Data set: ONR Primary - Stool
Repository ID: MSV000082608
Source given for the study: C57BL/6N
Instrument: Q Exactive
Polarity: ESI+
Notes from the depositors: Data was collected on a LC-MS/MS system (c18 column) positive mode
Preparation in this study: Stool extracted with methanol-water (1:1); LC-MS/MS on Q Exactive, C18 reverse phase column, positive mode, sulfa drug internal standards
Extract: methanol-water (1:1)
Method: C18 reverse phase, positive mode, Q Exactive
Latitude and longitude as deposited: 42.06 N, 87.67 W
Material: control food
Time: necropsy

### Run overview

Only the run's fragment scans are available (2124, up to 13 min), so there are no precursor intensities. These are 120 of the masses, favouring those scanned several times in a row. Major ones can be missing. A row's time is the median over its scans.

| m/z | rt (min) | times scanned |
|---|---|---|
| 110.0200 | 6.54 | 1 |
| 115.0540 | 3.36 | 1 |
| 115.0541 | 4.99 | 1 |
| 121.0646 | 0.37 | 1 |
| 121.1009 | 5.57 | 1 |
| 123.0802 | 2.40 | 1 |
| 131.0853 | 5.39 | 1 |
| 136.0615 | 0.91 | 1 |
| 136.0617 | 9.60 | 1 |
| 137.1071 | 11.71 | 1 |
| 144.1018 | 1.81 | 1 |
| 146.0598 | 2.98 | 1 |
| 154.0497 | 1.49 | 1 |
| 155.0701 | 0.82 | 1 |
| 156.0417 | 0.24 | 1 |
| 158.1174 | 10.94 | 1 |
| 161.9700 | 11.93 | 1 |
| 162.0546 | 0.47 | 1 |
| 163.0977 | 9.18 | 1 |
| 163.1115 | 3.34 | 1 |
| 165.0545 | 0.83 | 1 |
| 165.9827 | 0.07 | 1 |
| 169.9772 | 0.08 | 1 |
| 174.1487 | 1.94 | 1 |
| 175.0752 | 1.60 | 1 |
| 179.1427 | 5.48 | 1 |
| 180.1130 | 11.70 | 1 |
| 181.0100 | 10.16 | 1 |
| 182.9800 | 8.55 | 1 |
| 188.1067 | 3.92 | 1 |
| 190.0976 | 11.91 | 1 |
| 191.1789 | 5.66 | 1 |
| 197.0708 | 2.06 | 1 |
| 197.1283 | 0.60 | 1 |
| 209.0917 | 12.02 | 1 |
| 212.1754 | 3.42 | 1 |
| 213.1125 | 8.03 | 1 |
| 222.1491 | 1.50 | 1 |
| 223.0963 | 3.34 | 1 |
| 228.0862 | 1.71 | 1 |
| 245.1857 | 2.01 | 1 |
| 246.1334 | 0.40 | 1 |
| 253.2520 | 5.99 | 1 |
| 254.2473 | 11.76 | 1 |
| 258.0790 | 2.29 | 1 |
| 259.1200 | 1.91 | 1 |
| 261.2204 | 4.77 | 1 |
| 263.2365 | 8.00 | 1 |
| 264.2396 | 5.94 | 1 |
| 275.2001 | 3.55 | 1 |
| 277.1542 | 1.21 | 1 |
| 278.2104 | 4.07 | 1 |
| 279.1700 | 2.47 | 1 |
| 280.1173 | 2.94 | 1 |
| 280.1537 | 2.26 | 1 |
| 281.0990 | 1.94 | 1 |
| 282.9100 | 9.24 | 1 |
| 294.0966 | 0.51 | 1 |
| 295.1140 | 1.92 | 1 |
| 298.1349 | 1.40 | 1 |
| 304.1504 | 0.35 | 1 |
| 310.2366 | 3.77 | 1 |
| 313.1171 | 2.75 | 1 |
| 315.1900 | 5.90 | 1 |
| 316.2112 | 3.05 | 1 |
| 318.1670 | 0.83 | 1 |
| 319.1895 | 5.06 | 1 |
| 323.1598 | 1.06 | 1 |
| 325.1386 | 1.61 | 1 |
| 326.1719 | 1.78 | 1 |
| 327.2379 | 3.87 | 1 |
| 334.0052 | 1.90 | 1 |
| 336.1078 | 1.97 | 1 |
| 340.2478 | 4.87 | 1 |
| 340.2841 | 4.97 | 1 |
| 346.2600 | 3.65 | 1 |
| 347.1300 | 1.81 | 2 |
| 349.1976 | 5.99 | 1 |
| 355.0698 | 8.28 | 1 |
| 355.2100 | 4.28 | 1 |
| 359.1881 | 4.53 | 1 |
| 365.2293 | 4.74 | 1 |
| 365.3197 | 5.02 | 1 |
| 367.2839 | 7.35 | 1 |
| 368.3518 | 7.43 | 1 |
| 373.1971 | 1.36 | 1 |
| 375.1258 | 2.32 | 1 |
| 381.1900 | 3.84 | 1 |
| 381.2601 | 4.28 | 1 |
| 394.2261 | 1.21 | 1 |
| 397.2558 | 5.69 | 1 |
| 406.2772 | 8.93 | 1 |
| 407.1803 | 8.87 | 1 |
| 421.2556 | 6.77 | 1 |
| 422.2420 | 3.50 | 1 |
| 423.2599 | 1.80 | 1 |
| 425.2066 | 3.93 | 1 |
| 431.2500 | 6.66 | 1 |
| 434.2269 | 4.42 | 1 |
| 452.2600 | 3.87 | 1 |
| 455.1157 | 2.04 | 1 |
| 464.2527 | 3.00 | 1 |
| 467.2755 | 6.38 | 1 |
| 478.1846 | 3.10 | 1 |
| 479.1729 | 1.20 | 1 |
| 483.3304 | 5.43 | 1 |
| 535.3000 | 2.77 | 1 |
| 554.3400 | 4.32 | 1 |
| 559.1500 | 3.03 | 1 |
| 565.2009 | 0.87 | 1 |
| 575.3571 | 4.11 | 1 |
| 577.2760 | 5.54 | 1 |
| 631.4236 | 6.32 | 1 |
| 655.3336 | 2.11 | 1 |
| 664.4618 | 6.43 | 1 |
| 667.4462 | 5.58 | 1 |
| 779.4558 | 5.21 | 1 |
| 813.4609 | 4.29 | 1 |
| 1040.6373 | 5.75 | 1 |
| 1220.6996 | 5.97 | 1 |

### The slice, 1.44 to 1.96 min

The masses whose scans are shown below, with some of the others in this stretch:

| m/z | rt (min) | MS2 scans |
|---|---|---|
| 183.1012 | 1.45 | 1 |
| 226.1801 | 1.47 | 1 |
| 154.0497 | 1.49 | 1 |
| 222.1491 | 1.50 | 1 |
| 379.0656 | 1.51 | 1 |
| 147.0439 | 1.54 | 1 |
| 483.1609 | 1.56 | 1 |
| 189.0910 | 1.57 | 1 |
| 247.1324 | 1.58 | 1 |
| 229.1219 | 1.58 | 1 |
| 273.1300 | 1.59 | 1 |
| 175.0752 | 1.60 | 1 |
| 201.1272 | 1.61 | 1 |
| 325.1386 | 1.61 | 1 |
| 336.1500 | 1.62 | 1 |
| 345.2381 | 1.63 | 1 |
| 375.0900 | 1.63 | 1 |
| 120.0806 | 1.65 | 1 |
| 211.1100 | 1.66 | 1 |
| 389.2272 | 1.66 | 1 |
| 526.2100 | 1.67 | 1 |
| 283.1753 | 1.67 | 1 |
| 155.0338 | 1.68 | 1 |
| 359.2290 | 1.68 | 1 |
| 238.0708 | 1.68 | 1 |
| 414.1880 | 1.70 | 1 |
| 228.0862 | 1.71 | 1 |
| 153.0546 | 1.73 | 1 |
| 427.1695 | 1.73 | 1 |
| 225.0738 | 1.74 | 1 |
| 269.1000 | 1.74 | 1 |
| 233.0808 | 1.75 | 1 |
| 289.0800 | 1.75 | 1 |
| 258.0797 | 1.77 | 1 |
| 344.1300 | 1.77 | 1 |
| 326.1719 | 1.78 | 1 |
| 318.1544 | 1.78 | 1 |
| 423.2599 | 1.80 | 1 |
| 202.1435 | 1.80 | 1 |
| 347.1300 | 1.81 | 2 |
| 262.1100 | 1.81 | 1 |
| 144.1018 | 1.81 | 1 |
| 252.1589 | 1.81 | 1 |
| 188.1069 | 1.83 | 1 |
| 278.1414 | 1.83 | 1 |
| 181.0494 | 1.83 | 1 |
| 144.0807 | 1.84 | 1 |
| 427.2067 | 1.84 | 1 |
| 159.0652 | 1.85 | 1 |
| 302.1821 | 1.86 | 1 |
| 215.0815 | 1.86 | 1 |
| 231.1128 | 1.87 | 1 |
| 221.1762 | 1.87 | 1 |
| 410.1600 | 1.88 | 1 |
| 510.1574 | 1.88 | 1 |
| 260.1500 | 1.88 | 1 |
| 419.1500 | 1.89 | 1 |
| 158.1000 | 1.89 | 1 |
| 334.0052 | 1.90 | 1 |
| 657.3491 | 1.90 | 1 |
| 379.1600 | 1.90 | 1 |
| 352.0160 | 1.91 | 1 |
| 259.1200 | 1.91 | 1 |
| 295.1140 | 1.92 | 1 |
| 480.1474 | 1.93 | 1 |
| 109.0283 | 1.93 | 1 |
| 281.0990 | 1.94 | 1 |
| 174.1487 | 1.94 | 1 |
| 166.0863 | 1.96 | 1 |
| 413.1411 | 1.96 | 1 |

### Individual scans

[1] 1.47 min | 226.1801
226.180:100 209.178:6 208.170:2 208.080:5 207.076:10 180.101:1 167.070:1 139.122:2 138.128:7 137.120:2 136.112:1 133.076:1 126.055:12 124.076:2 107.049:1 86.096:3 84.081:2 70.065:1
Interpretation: Ion formula probably C13H24NO2+. (p = 0.76).
Peaks: 70.065 = C4H8N+; 84.081 = C5H10N+; 86.096 = C5H12N+; 107.049 = C7H7O+; 124.076 = C7H10NO+; 126.055 = C6H8NO2+; 136.112 = C9H14N+; 138.128 = C9H16N+; 208.170 = C13H22NO+; 226.180 = C13H24NO2+ (precursor)

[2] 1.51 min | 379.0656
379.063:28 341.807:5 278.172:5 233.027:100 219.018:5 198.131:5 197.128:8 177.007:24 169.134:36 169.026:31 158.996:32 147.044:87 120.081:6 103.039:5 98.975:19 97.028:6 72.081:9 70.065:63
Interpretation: Small ions: 169.134 C9H17N2O+, 120.081 C8H10N+, 97.028 C5H5O2+, 72.081 C4H10N+, 70.065 C4H8N+. Commonly read as 70.065 (proline immonium), though other structures fit. Formula: undetermined. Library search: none.

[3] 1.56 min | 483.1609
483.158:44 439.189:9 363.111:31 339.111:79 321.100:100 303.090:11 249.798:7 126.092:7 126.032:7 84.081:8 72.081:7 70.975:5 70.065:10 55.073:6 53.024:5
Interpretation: Small ions: 84.081 C5H10N+, 72.081 C4H10N+, 70.065 C4H8N+. Formula: undetermined. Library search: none.

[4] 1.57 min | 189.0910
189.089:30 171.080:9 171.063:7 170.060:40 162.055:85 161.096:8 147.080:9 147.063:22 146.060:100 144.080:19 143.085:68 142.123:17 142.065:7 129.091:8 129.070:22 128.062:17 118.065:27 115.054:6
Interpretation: Ion formula probably C12H13O2+. Much of the strong signal is not assigned to this ion.

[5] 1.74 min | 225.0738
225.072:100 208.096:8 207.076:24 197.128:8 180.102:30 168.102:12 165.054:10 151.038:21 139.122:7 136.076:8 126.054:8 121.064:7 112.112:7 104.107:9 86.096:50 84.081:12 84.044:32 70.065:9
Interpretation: Losses from the precursor: C2H4O2 to 165.054. Small ions: 121.064 C8H9O+, 84.044 C4H6NO+, 70.065 C4H8N+. Commonly read as 84.044 (glutamate or glutamine fragment), 70.065 (proline immonium), though other structures fit. Formula: undetermined. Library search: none.

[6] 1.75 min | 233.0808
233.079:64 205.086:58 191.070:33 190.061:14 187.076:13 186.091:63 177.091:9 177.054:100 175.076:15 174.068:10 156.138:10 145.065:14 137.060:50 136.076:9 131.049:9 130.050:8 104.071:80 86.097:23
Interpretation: Losses from the precursor: CO to 205.086, C2H2O to 191.070, CH2O2 to 187.076. Small ions: 104.071 C4H10NO2+, 86.097 C5H12N+. Commonly read as 86.097 (leucine or isoleucine immonium), though other structures fit. Formula: undetermined. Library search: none.

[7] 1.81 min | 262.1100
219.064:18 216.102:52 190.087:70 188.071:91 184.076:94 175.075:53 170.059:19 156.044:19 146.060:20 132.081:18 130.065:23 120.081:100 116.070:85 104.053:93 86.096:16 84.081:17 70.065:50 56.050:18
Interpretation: Small ions: 132.081 C9H10N+, 130.065 C9H8N+, 120.081 C8H10N+, 116.070 C5H10NO2+, 86.096 C5H12N+, 84.081 C5H10N+, 70.065 C4H8N+, 56.050 C3H6N+. Commonly read as 130.065 (indole methylene), 120.081 (phenylalanine immonium), 84.081 (lysine or pipecolate immonium), though other structures fit. Formula: undetermined. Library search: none.

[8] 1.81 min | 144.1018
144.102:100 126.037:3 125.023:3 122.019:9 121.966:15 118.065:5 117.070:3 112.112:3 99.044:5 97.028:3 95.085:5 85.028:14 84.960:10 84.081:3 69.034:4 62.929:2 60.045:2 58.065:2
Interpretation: Ion formula probably C7H14NO2+. The call may need more than this one scan.

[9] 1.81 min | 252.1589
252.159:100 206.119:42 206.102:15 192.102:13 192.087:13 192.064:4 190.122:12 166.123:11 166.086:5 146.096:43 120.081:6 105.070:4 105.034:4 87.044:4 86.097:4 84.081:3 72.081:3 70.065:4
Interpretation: Ion C14H22NO3+, likely [M+H]+ of C14H21NO3; structure open. (p = 0.74).
Peaks: 70.065 = C4H8N+; 72.081 = C4H10N+; 84.081 = C5H10N+; 86.097 = C5H12N+; 87.044 = C4H7O2+; 105.034 = C7H5O+; 105.070 = C8H9+; 120.081 = C8H10N+; 146.096 = C10H12N+; 166.086 = C9H12NO2+; 166.123 = C10H16NO+; 190.122 = C12H16NO+; 192.102 = C11H14NO2+; 252.159 = C14H22NO3+ (precursor)

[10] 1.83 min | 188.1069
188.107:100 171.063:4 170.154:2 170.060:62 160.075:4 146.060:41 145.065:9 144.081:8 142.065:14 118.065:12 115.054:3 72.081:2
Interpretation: The ion is C12H14NO+. (p = 0.99).
Peaks: 115.054 = C9H7+; 118.065 = C8H8N+; 142.065 = C10H8N+; 144.081 = C10H10N+; 145.065 = C10H9O+; 146.060 = C9H8NO+; 160.075 = C10H10NO+; 188.107 = C12H14NO+ (precursor)
Possible structures for C12H13NO [M+H]+ (probability): 1-propan-2-ylindole-3-carbaldehyde, CC(C)n1cc(C=O)c2ccccc21: 0.16; other: 0.84

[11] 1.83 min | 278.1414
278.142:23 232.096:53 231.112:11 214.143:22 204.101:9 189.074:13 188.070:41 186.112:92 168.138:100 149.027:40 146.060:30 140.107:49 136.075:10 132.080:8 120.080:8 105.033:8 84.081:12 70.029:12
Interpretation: Small ions: 168.138 C10H18NO+, 140.107 C8H14NO+, 132.080 C9H10N+, 120.080 C8H10N+, 84.081 C5H10N+, 70.029 C3H4NO+. Formula: undetermined. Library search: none.

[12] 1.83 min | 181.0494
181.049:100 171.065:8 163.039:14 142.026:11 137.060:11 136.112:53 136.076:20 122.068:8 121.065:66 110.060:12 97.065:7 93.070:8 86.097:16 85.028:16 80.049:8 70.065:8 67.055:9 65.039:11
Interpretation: Losses from the precursor: H2O to 163.039, CO2 to 137.060. Small ions: 121.065 C8H9O+, 93.070 C7H9+, 85.028 C4H5O2+, 67.055 C5H7+, 65.039 C5H5+. Formula: undetermined. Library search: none.

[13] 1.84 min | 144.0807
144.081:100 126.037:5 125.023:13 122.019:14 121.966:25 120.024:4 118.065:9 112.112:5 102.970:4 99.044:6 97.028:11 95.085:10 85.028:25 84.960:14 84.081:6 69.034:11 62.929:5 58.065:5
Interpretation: The ion is C10H10N+. Possibly formed in the source.

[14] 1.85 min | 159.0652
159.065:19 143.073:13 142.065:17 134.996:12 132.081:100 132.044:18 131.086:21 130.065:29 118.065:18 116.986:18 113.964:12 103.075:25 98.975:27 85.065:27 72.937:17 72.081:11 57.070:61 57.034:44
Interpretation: The ion is C7H11O4+. This scan alone may not settle the call.

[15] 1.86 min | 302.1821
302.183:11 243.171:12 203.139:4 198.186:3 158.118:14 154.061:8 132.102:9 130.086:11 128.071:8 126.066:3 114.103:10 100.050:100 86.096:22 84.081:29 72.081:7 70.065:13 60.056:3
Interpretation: Ion formula probably C12H24N5O4+. (p = 0.50).
Peaks: 70.065 = C4H8N+; 72.081 = C4H10N+; 84.081 = C5H10N+; 86.096 = C5H12N+; 100.050 = C3H6N3O+; 114.103 = C5H12N3+; 128.071 = C6H10NO2+; 130.086 = C6H12NO2+; 132.102 = C6H14NO2+; 154.061 = C6H8N3O2+; 158.118 = C8H16NO2+; 302.183 = C12H24N5O4+ (precursor)

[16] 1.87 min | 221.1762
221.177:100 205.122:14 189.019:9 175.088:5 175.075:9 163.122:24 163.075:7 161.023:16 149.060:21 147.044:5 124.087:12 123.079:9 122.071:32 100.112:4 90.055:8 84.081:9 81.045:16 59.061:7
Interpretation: Small ions: 163.122 C10H15N2+, 124.087 C6H10N3+, 122.071 C6H8N3+, 100.112 C6H14N+, 84.081 C5H10N+, 81.045 C4H5N2+, 59.061 C2H7N2+. Commonly read as 84.081 (lysine or pipecolate immonium), though other structures fit. Formula: undetermined. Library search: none.

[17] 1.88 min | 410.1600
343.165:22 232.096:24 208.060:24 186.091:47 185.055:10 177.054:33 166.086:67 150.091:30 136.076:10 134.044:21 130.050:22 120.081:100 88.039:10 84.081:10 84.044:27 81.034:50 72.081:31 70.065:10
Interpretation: Small ions: 150.091 C9H12NO+, 136.076 C8H10NO+, 130.050 C5H8NO3+, 120.081 C8H10N+, 88.039 C3H6NO2+, 84.081 C5H10N+, 84.044 C4H6NO+, 81.034 C5H5O+, 72.081 C4H10N+, 70.065 C4H8N+. Commonly read as 120.081 (phenylalanine immonium), 84.044 (glutamate or glutamine fragment), though other structures fit. Candidate ion formulas, none certain: C23H24NO6+, score 0.47. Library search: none.

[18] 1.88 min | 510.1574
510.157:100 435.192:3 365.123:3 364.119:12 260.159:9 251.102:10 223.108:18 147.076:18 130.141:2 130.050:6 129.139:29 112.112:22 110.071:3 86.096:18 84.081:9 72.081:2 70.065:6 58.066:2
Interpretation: Small ions: 147.076 C5H11N2O3+, 130.050 C5H8NO3+, 129.139 C7H17N2+, 112.112 C7H14N+, 110.071 C5H8N3+, 86.096 C5H12N+, 84.081 C5H10N+, 72.081 C4H10N+, 70.065 C4H8N+, 58.066 C3H8N+. Commonly read as 86.096 (leucine or isoleucine immonium), 84.081 (lysine or pipecolate immonium), 70.065 (proline immonium), though other structures fit. Formula: undetermined. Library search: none.

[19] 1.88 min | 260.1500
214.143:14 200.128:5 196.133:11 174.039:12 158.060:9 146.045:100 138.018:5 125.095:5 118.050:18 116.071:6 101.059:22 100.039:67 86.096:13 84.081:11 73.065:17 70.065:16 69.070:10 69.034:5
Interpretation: Ion formula probably C12H22NO5+. (p = 0.73).
Peaks: 69.034 = C4H5O+; 69.070 = C5H9+; 70.065 = C4H8N+; 73.065 = C4H9O+; 84.081 = C5H10N+; 86.096 = C5H12N+; 100.039 = C4H6NO2+; 101.059 = C5H9O2+; 116.071 = C5H10NO2+; 118.050 = C4H8NO3+; 125.095 = C8H13O+; 138.018 = C6H4NO3+; 146.045 = C5H8NO4+; 158.060 = C10H8NO+; 174.039 = C6H8NO5+; 196.133 = C11H18NO2+; 200.128 = C10H18NO3+; 214.143 = C11H20NO3+

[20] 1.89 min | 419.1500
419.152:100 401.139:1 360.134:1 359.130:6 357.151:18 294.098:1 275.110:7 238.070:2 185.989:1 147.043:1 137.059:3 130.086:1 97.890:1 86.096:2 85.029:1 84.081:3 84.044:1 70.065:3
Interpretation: Losses from the precursor: C2H4O2 to 359.130. Small ions: 86.096 C5H12N+, 84.081 C5H10N+, 70.065 C4H8N+. Commonly read as 70.065 (proline immonium), though other structures fit. Formula: undetermined. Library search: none.

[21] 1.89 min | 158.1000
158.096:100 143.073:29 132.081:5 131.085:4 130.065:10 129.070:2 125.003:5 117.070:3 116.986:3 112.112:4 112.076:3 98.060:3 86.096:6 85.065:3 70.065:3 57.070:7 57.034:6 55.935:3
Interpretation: Small ions: 112.112 C7H14N+, 86.096 C5H12N+, 70.065 C4H8N+, 57.070 C4H9+. Commonly read as 86.096 (leucine or isoleucine immonium), though other structures fit. Formula: undetermined. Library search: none.

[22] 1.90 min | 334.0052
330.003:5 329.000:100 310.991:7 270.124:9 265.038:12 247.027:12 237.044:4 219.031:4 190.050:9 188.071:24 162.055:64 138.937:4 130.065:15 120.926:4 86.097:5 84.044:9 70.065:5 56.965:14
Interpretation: Small ions: 130.065 C9H8N+, 86.097 C5H12N+, 84.044 C4H6NO+, 70.065 C4H8N+. Commonly read as 130.065 (indole methylene), though other structures fit. Formula: undetermined. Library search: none.

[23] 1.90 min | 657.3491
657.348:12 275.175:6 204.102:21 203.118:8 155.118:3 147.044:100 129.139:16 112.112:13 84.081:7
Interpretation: Ion formula probably C34H49N4O9+. (p = 0.74).
Peaks: 84.081 = C5H10N+; 112.112 = C7H14N+; 129.139 = C7H17N2+; 147.044 = C9H7O2+; 203.118 = C12H15N2O+; 204.102 = C12H14NO2+; 275.175 = C16H23N2O2+; 657.348 = C34H49N4O9+ (precursor)
Possible structures for C34H48N4O9 [M+H]+ (probability): O=C1CC(c2ccc(O)cc2)NCCCNCCCCN(C(=O)C=Cc2ccc(OC3OC(CO)C(O)C(O)C3O)cc2)CCCN1 (in silico): 0.11; O=C1CC(c2ccc(OC3OC(CO)C(O)C(O)C3O)cc2)NCCCNCCCCN(C(=O)C=Cc2ccc(O)cc2)CCCN1 (in silico): 0.03; other: 0.86

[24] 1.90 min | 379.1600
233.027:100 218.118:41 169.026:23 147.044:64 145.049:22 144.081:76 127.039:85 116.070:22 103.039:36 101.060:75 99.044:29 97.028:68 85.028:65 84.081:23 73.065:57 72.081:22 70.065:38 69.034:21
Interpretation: Small ions: 145.049 C6H9O4+, 144.081 C10H10N+, 127.039 C6H7O3+, 116.070 C5H10NO2+, 103.039 C4H7O3+, 101.060 C5H9O2+, 99.044 C5H7O2+, 97.028 C5H5O2+, 85.028 C4H5O2+, 84.081 C5H10N+, 73.065 C4H9O+, 72.081 C4H10N+, 70.065 C4H8N+, 69.034 C4H5O+. Commonly read as 84.081 (lysine or pipecolate immonium), 70.065 (proline immonium), though other structures fit. Formula: undetermined. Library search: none.

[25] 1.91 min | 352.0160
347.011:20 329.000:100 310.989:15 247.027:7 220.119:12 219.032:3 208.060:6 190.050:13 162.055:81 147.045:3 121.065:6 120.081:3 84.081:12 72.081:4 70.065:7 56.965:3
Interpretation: Small ions: 121.065 C8H9O+, 84.081 C5H10N+, 70.065 C4H8N+. Formula: undetermined. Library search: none.

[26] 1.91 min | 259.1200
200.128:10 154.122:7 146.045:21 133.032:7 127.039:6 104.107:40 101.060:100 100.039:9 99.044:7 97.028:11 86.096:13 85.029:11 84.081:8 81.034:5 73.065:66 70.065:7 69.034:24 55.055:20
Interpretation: Small ions: 154.122 C9H16NO+, 104.107 C5H14NO+, 101.060 C5H9O2+, 100.039 C4H6NO2+, 99.044 C5H7O2+, 97.028 C5H5O2+, 86.096 C5H12N+, 85.029 C4H5O2+, 84.081 C5H10N+, 81.034 C5H5O+, 73.065 C4H9O+, 70.065 C4H8N+, 69.034 C4H5O+, 55.055 C4H7+. Commonly read as 104.107 (choline), though other structures fit. Formula: undetermined. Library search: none.

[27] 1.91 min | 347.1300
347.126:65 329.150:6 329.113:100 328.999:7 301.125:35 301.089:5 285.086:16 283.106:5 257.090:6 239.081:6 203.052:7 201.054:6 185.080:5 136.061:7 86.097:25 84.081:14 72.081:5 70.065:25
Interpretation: Losses from the precursor: CH2O2 to 301.125. Small ions: 86.097 C5H12N+, 84.081 C5H10N+, 72.081 C4H10N+, 70.065 C4H8N+. Commonly read as 86.097 (leucine or isoleucine immonium), 70.065 (proline immonium), though other structures fit. Formula: undetermined. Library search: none.

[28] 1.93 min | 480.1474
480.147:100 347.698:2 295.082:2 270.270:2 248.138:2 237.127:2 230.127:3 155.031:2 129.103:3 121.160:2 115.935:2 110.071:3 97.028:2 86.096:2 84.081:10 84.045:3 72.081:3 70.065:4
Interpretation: Small ions: 129.103 C6H13N2O+, 110.071 C5H8N3+, 97.028 C5H5O2+, 86.096 C5H12N+, 84.081 C5H10N+, 84.045 C4H6NO+, 72.081 C4H10N+, 70.065 C4H8N+. Commonly read as 110.071 (histidine immonium), 86.096 (leucine or isoleucine immonium), 84.081 (lysine or pipecolate immonium), though other structures fit. Candidate ion formulas, none certain: C21H23N5NaO7+, score 0.09. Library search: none.

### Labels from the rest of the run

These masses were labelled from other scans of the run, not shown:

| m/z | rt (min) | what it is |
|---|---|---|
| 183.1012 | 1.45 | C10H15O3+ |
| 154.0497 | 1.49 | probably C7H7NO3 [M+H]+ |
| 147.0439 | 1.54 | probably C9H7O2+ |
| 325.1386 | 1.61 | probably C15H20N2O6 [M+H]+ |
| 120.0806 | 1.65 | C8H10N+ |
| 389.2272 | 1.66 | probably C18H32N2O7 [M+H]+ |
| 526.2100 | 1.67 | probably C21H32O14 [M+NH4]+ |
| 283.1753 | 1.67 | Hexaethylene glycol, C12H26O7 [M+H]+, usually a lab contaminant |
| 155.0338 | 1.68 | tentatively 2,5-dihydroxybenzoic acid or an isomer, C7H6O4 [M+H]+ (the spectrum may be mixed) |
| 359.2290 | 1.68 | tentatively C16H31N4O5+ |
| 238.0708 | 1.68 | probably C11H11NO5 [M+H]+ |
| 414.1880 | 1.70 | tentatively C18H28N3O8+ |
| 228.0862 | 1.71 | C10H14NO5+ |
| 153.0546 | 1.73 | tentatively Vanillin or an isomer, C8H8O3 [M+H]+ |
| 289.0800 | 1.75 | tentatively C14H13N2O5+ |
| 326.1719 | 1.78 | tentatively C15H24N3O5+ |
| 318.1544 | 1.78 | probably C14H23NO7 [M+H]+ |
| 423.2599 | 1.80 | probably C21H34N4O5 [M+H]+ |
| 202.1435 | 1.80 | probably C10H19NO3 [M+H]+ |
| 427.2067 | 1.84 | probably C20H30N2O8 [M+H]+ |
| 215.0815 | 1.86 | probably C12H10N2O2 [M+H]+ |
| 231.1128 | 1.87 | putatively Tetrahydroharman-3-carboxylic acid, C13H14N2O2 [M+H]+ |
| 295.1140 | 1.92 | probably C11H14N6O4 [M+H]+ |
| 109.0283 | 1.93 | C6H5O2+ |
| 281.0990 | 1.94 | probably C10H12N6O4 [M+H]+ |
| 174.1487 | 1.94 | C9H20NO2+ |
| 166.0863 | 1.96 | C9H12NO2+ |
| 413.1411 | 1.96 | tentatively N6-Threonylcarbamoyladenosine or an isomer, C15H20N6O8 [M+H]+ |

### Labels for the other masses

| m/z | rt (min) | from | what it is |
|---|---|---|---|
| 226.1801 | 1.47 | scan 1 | tentatively C13H24NO2+ |
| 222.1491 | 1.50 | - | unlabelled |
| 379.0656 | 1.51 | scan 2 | unlabelled |
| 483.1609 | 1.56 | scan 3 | unlabelled |
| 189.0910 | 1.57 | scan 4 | tentatively C12H13O2+ (the spectrum may be mixed) |
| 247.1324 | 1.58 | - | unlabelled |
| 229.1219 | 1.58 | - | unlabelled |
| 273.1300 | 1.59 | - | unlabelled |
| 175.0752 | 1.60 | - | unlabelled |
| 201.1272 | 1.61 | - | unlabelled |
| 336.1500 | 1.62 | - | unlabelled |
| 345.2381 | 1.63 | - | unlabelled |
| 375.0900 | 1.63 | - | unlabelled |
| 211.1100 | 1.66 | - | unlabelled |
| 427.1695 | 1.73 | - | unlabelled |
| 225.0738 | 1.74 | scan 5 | unlabelled |
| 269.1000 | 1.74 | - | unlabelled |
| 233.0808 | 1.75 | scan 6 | unlabelled |
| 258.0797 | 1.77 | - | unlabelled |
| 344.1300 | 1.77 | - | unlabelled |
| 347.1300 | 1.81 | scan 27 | unlabelled |
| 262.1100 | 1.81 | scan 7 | unlabelled |
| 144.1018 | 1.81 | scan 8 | tentatively C7H14NO2+ |
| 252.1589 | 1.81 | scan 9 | probably C14H21NO3 [M+H]+ |
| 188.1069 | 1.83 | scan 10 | C12H14NO+ |
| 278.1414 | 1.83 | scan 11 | unlabelled |
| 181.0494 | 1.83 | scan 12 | unlabelled |
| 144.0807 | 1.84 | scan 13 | probably C10H10N+ |
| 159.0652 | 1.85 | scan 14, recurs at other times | probably C7H11O4+ (perhaps background, or a peak's tail) |
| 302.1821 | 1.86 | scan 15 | tentatively C12H24N5O4+ |
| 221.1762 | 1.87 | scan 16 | unlabelled |
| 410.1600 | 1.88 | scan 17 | unlabelled |
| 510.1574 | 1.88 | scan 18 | unlabelled |
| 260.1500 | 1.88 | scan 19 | tentatively C12H22NO5+ |
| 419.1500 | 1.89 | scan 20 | unlabelled |
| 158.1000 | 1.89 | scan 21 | unlabelled |
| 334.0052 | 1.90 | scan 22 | unlabelled |
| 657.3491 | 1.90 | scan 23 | tentatively C34H49N4O9+ |
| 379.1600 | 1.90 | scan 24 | unlabelled |
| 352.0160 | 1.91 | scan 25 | unlabelled |
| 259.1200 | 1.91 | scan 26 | unlabelled |
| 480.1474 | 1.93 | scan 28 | unlabelled |